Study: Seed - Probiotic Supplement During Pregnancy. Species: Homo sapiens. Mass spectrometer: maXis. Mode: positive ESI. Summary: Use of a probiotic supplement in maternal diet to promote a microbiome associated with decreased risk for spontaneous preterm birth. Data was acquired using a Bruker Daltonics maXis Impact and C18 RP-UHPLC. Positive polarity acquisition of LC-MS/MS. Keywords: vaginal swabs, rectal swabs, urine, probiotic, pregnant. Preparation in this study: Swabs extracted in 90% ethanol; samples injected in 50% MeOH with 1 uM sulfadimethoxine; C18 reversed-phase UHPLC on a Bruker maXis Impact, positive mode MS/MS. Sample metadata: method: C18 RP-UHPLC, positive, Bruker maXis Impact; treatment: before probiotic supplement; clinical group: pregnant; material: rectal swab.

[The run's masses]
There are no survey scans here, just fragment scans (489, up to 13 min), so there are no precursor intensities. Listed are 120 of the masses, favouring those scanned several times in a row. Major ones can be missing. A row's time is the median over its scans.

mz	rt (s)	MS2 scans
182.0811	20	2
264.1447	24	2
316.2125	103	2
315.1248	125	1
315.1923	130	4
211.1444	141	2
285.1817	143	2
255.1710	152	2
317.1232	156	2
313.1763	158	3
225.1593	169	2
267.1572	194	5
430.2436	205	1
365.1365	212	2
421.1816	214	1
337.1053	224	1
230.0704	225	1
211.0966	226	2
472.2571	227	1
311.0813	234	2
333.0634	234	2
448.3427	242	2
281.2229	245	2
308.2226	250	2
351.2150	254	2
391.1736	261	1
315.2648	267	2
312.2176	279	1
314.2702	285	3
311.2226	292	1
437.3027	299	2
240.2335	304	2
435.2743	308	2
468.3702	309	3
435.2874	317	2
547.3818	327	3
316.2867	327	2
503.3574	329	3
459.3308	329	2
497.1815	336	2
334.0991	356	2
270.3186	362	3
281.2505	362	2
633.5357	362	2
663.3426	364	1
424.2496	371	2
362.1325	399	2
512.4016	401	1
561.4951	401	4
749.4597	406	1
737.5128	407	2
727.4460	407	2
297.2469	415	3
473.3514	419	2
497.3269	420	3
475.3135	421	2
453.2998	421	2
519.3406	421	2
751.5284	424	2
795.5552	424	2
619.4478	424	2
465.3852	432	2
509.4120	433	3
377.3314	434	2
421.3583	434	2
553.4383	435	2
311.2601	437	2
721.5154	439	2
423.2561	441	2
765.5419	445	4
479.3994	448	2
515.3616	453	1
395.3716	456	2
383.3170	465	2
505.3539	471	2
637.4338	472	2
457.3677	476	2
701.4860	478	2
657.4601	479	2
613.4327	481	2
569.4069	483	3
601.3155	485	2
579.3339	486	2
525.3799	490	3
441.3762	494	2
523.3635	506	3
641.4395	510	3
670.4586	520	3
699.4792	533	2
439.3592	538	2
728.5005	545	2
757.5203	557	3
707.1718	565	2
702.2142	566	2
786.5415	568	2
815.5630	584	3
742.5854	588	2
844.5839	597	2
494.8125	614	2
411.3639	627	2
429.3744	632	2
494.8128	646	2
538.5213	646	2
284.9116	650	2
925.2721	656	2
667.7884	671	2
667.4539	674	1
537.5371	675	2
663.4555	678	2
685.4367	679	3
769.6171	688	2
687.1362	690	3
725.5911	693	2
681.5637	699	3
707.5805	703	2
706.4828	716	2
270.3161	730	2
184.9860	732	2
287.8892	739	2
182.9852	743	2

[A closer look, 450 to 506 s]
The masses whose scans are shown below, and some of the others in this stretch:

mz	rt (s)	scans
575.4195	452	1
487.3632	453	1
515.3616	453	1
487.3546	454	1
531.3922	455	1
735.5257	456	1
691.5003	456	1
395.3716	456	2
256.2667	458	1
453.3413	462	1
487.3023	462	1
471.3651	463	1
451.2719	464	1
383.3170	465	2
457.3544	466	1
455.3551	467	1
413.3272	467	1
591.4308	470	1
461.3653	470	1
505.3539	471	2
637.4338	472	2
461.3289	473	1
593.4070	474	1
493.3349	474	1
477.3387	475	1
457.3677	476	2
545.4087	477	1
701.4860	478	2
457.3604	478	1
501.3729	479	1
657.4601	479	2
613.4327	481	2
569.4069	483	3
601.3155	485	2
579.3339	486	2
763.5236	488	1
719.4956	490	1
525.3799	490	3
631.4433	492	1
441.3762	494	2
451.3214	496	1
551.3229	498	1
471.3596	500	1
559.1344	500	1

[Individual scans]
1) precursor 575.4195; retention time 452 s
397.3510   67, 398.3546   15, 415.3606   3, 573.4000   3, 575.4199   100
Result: Tentative composition C29H60NaO9+. This ion alone may not settle the call.

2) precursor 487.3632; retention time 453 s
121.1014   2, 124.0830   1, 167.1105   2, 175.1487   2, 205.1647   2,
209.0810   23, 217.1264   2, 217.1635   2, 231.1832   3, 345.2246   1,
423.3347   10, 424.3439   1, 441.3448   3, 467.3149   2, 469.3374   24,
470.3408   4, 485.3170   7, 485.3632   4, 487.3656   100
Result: Tentative composition C25H52NaO7+. This ion alone may not settle the call.

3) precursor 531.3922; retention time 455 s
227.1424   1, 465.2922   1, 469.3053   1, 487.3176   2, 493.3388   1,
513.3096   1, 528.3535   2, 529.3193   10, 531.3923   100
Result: Tentative composition C27H56NaO8+. This ion alone may not settle the call.

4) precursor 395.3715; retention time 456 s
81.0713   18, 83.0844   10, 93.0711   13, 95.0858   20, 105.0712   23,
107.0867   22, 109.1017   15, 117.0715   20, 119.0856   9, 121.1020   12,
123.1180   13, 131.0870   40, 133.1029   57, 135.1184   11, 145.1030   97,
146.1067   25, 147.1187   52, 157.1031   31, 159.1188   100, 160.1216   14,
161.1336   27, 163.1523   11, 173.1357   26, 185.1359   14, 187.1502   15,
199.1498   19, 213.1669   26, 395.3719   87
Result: Likely formula C29H50O2 ([M+H-2H2O]+, ion C29H47+). Class: Steroids and steroid derivatives.
Peak formulas, by exact mass: 395.3719 C29H47+ precursor | 199.1498 C15H19+ (loss of C14H28) | 187.1502 C14H19+ | 161.1336 C12H17+ | 159.1188 C12H15+ | 157.1031 C12H13+ | 147.1187 C11H15+ | 145.1030 C11H13+ | 135.1184 C10H15+ | 133.1029 C10H13+ | 131.0870 C10H11+ | 123.1180 C9H15+ | 121.1020 C9H13+ | 119.0856 C9H11+ | 117.0715 C9H9+ | 109.1017 C8H13+ | 107.0867 C8H11+ | 105.0712 C8H9+ | 95.0858 C7H11+ | 93.0711 C7H9+ | 83.0844 C6H11+ | 81.0713 C6H9+

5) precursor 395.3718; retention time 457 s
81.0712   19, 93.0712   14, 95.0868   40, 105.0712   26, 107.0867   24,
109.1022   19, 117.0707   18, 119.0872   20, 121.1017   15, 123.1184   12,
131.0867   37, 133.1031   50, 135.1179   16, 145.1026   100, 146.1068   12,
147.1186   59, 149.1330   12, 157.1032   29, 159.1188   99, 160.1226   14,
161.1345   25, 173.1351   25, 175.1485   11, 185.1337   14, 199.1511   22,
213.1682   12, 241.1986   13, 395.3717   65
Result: Tentative composition C29H47+. A better scan would help confirm this.
Peak formulas, by exact mass: 395.3717 C29H47+ precursor | 185.1337 C14H17+ | 175.1485 C13H19+ | 161.1345 C12H17+ | 159.1188 C12H15+ | 157.1032 C12H13+ | 149.1330 C11H17+ | 147.1186 C11H15+ | 145.1026 C11H13+ | 135.1179 C10H15+ | 133.1031 C10H13+ | 131.0867 C10H11+ | 123.1184 C9H15+ | 121.1017 C9H13+ | 119.0872 C9H11+ | 117.0707 C9H9+ | 109.1022 C8H13+ | 107.0867 C8H11+ | 105.0712 C8H9+ | 95.0868 C7H11+ | 93.0712 C7H9+ | 81.0712 C6H9+

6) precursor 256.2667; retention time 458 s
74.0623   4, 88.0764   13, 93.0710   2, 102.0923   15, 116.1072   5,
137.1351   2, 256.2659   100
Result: Tentatively Palmitamide, CCCCCCCCCCCCCCCC(N)=O or a related isomer (C16H33NO, [M+H]+). Class: Fatty Acyls.
Possible structures for C16H33NO [M+H]+ (probability): 0.49 Palmitamide, CCCCCCCCCCCCCCCC(N)=O | 0.05 N-methylpentadecanamide, CCCCCCCCCCCCCCC(=O)NC | 0.46 not listed
Peak formulas, by exact mass: 256.2659 C16H34NO+ precursor | 116.1072 C6H14NO+ (loss of C10H20) | 102.0923 C5H12NO+ (loss of C11H22) | 93.0710 C7H9+ | 88.0764 C4H10NO+ (loss of C12H24)

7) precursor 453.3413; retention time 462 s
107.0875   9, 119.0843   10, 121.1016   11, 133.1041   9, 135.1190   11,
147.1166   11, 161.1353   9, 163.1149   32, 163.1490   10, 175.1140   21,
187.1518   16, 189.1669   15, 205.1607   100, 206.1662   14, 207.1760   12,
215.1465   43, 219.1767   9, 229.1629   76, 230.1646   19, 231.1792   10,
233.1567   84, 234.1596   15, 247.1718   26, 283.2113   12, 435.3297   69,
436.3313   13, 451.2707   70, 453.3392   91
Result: The ion is C30H45O3+. A better scan would help confirm this.
Peak formulas, by exact mass: 453.3392 C30H45O3+ precursor | 435.3297 C30H43O2+ (loss of H2O) | 247.1718 C16H23O2+ | 233.1567 C15H21O2+ | 219.1767 C15H23O+ | 207.1760 C14H23O+ | 205.1607 C14H21O+ | 175.1140 C12H15O+ | 163.1490 C12H19+ | 147.1166 C11H15+ | 135.1190 C10H15+ | 121.1016 C9H13+ | 119.0843 C9H11+ | 107.0875 C8H11+

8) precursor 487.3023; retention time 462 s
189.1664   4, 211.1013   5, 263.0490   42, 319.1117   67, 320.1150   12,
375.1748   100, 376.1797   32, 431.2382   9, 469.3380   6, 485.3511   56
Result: [M+H]+ of C29H43O4P; best candidate, uncertain: CC(C)(C)c1cc2c(c(C(C)(C)C)c1)OP(=O)(O)Oc1c(cc(C(C)(C)C)cc1C(C)(C)C)C2.
Possible structures for C29H43O4P [M+H]+ (probability): 0.56 CC(C)(C)c1cc2c(c(C(C)(C)C)c1)OP(=O)(O)Oc1c(cc(C(C)(C)C)cc1C(C)(C)C)C2 | 0.44 not listed
Peak formulas, by exact mass: 431.2382 C25H36O4P+ (loss of C4H8) | 375.1748 C21H28O4P+ (loss of C8H16) | 319.1117 C17H20O4P+ (loss of C12H24)

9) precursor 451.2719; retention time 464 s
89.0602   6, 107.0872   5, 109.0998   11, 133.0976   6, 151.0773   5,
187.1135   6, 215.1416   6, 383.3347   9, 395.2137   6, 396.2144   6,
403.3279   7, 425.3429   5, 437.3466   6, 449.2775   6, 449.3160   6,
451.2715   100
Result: Tentative composition C25H39O7+. A better scan would help confirm this.

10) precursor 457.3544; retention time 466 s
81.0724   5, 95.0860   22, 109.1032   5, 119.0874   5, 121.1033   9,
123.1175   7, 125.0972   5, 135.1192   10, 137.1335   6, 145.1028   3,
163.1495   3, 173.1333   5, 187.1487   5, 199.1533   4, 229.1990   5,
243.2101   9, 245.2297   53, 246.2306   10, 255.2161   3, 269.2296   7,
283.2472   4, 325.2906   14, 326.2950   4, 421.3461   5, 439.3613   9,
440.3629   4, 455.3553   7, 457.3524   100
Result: Low-mass fragments fit 163.1495 C12H19+, 137.1335 C10H17+, 123.1175 C9H15+, 109.1032 C8H13+. Formula: undetermined. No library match.

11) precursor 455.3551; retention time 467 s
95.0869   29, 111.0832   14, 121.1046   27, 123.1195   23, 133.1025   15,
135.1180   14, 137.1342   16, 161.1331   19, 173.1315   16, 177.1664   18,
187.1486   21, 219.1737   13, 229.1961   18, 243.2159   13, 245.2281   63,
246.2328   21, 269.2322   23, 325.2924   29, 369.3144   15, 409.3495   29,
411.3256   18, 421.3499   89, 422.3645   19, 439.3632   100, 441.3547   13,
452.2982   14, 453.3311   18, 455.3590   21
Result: Tentative composition C30H47O3+. A better scan would help confirm this.
Possible structures for C30H46O3 [M+H]+ (probability): 0.05 Moronic acid, CC1(C)C=C2C3CCC4C5(C)CCC(=O)C(C)(C)C5CCC4(C)C3(C)CCC2(C(=O)O)CC1 | 0.03 Elemonic acid, CC(C)=CCCC(C(=O)O)C1CCC2(C)C3=C(CCC12C)C1(C)CCC(=O)C(C)(C)C1CC3 | 0.03 oleanonic acid, CC1(C)CCC2(C(=O)O)CCC3(C)C(=CCC4C5(C)CCC(=O)C(C)(C)C5CCC43C)C2C1 | 0.89 not listed
Peak formulas, by exact mass: 411.3256 C28H43O2+ (loss of C2H4O) | 409.3495 C29H45O+ (loss of CH2O2) | 369.3144 C26H41O+ (loss of C4H6O2) | 325.2924 C24H37+ (loss of C6H10O3) | 245.2281 C18H29+ | 229.1961 C17H25+ | 219.1737 C15H23O+ | 187.1486 C14H19+ | 173.1315 C13H17+ | 161.1331 C12H17+ | 137.1342 C10H17+ | 135.1180 C10H15+ | 133.1025 C10H13+ | 95.0869 C7H11+

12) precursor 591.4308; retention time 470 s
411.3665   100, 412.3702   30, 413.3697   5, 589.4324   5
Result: Tentative composition C35H59O7+. A better scan would help confirm this.
Possible structures for C35H58O7 [M+H]+ (probability): 0.24 CCC(CCC(C)C1CCC2C3C(=O)C=C4CC(OC5OC(CO)C(O)C(O)C5O)CCC4(C)C3CCC12C)C(C)C | 0.76 not listed
Peak formulas, by exact mass: 411.3665 C29H47O+ (loss of C6H12O6)

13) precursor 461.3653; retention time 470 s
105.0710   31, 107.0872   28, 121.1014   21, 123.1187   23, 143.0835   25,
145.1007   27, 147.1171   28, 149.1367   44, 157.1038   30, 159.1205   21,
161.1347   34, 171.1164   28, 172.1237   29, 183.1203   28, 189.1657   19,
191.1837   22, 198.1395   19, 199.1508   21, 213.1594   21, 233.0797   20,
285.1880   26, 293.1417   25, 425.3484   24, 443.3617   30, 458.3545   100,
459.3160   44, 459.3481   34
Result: Tentative composition C29H49O4+. A better scan would help confirm this.

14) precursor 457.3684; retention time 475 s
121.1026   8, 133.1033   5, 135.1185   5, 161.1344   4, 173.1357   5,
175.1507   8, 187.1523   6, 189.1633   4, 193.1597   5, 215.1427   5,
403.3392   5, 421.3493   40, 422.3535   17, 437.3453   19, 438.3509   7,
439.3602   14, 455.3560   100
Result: Tentative composition C30H49O3+. A better scan would help confirm this.

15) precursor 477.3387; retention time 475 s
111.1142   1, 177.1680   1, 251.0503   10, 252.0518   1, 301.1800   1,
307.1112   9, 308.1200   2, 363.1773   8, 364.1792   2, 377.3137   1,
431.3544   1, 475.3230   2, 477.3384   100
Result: Tentative composition C30H46NaO3+. This ion alone may not settle the call.

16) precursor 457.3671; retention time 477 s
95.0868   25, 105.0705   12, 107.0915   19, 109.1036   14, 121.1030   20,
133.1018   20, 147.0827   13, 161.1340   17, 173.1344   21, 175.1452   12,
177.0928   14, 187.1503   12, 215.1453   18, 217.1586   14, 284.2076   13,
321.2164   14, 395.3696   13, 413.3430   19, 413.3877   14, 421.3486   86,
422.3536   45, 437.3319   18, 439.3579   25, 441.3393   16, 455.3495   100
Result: Tentative composition C30H49O3+.
Peak formulas, by exact mass: 441.3393 C29H45O3+ (loss of CH4) | 439.3579 C30H47O2+ (loss of H2O) | 421.3486 C30H45O+ (loss of 2 H2O) | 413.3430 C28H45O2+ (loss of C2H4O) | 395.3696 C29H47+ (loss of CH2O3) | 217.1586 C15H21O+ | 215.1453 C15H19O+ | 187.1503 C14H19+ | 177.0928 C11H13O2+ | 173.1344 C13H17+ | 161.1340 C12H17+ | 133.1018 C10H13+ | 121.1030 C9H13+ | 105.0705 C8H9+ | 95.0868 C7H11+

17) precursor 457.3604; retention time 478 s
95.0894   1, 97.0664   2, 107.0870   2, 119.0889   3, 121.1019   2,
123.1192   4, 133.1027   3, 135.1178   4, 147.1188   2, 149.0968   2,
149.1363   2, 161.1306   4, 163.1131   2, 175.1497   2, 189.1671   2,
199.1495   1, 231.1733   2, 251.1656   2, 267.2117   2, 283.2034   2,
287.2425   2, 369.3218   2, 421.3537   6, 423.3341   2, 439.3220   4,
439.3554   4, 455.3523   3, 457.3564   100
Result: Tentative composition C30H47O3+. What was isolated is the M+2 isotope of that ion.

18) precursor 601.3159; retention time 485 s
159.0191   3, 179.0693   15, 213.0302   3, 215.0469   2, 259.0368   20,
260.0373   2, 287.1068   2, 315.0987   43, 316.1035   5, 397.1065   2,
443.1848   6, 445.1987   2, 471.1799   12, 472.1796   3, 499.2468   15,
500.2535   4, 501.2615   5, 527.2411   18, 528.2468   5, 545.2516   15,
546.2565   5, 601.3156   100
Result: Likely formula C28H51O10P ([M+Na]+, ion C28H51NaO10P+). A better scan would help confirm this.
Peak formulas, by exact mass: 601.3156 C28H51NaO10P+ precursor | 545.2516 C24H43NaO10P+ (loss of C4H8) | 527.2411 C24H41NaO9P+ (loss of C4H10O) | 471.1799 C20H33NaO9P+ (loss of C8H18O)

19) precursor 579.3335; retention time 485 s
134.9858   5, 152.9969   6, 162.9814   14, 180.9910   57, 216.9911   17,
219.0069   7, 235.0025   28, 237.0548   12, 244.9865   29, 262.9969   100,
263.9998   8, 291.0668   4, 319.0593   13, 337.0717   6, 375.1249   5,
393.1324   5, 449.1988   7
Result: Elutes with scan 18, and the two masses fit one molecule, C28H51O10P, as [M+Na]+ there and [M+H]+ here. That would make the ion C28H52O10P+.

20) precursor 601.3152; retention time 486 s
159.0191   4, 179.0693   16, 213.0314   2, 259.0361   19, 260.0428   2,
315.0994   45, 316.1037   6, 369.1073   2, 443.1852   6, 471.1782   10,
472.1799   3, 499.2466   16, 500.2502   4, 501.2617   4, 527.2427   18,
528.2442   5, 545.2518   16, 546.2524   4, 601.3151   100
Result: Likely formula C28H51O10P ([M+Na]+, ion C28H51NaO10P+). A better scan would help confirm this.
Peak formulas, by exact mass: 601.3151 C28H51NaO10P+ precursor | 545.2518 C24H43NaO10P+ (loss of C4H8) | 527.2427 C24H41NaO9P+ (loss of C4H10O) | 471.1782 C20H33NaO9P+ (loss of C8H18O) | 369.1073 C15H23NaO7P+

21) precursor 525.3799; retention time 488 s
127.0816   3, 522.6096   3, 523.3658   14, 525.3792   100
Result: The ion is C28H54NaO7+. A better scan would help confirm this.

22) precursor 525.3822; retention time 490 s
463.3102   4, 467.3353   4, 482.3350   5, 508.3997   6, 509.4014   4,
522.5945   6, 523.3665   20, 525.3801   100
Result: Tentative composition C28H54NaO7+. A better scan would help confirm this.

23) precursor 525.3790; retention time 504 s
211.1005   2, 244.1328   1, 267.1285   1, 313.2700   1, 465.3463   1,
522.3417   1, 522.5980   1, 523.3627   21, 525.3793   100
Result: Tentative composition C28H54NaO7+. A better scan would help confirm this.

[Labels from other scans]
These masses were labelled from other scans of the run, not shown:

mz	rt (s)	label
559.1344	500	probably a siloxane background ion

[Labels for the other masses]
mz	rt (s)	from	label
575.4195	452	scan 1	tentatively C29H60NaO9+
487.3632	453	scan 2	tentatively C25H52NaO7+
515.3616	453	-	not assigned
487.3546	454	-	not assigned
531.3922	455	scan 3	tentatively C27H56NaO8+
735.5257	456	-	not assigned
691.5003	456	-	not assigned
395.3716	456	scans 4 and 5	probably C29H50O2 [M+H-2H2O]+
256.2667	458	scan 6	tentatively Palmitamide or an isomer, C16H33NO [M+H]+, usually a lab contaminant
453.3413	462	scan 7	probably C30H45O3+
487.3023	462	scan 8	tentatively CC(C)(C)c1cc2c(c(C(C)(C)C)c1)OP(=O)(O)Oc1c(cc(C(C)(C)C)cc1C(C)(C)C)C2, C29H43O4P [M+H]+, usually a lab contaminant
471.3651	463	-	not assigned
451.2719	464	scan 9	tentatively C25H39O7+
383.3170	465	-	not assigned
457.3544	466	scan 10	not assigned
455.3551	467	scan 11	tentatively C30H47O3+
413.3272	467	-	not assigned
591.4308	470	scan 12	tentatively C35H59O7+
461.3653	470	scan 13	tentatively C29H49O4+
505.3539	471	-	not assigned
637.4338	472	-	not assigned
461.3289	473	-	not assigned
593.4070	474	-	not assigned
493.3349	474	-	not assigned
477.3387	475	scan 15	tentatively C30H46NaO3+
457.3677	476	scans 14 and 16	tentatively C30H49O3+
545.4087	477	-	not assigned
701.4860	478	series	likely a PEG-type polymer or detergent, in a series 44.026 Da apart in neutral mass
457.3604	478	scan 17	perhaps an isotope peak of C30H47O3+
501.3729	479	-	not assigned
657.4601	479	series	likely a PEG-type polymer or detergent, in a series 44.026 Da apart in neutral mass
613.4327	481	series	likely a PEG-type polymer or detergent, in a series 44.026 Da apart in neutral mass
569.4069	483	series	likely a PEG-type polymer or detergent, in a series 44.026 Da apart in neutral mass
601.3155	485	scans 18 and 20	probably C28H51O10P [M+Na]+
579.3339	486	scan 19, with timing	probably [M+H]+ of the molecule that gives 601.3155 (C28H51O10P)
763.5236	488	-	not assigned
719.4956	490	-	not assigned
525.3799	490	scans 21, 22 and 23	probably C28H54NaO7+, in a PEG-type series, so probably a contaminant
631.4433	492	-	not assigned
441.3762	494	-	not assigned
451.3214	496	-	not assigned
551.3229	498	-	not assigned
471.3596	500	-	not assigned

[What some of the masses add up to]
- At 485 s, 2 masses probably come from one molecule, C28H51O10P: 601.3155 [M+Na]+ and 579.3339 [M+H]+.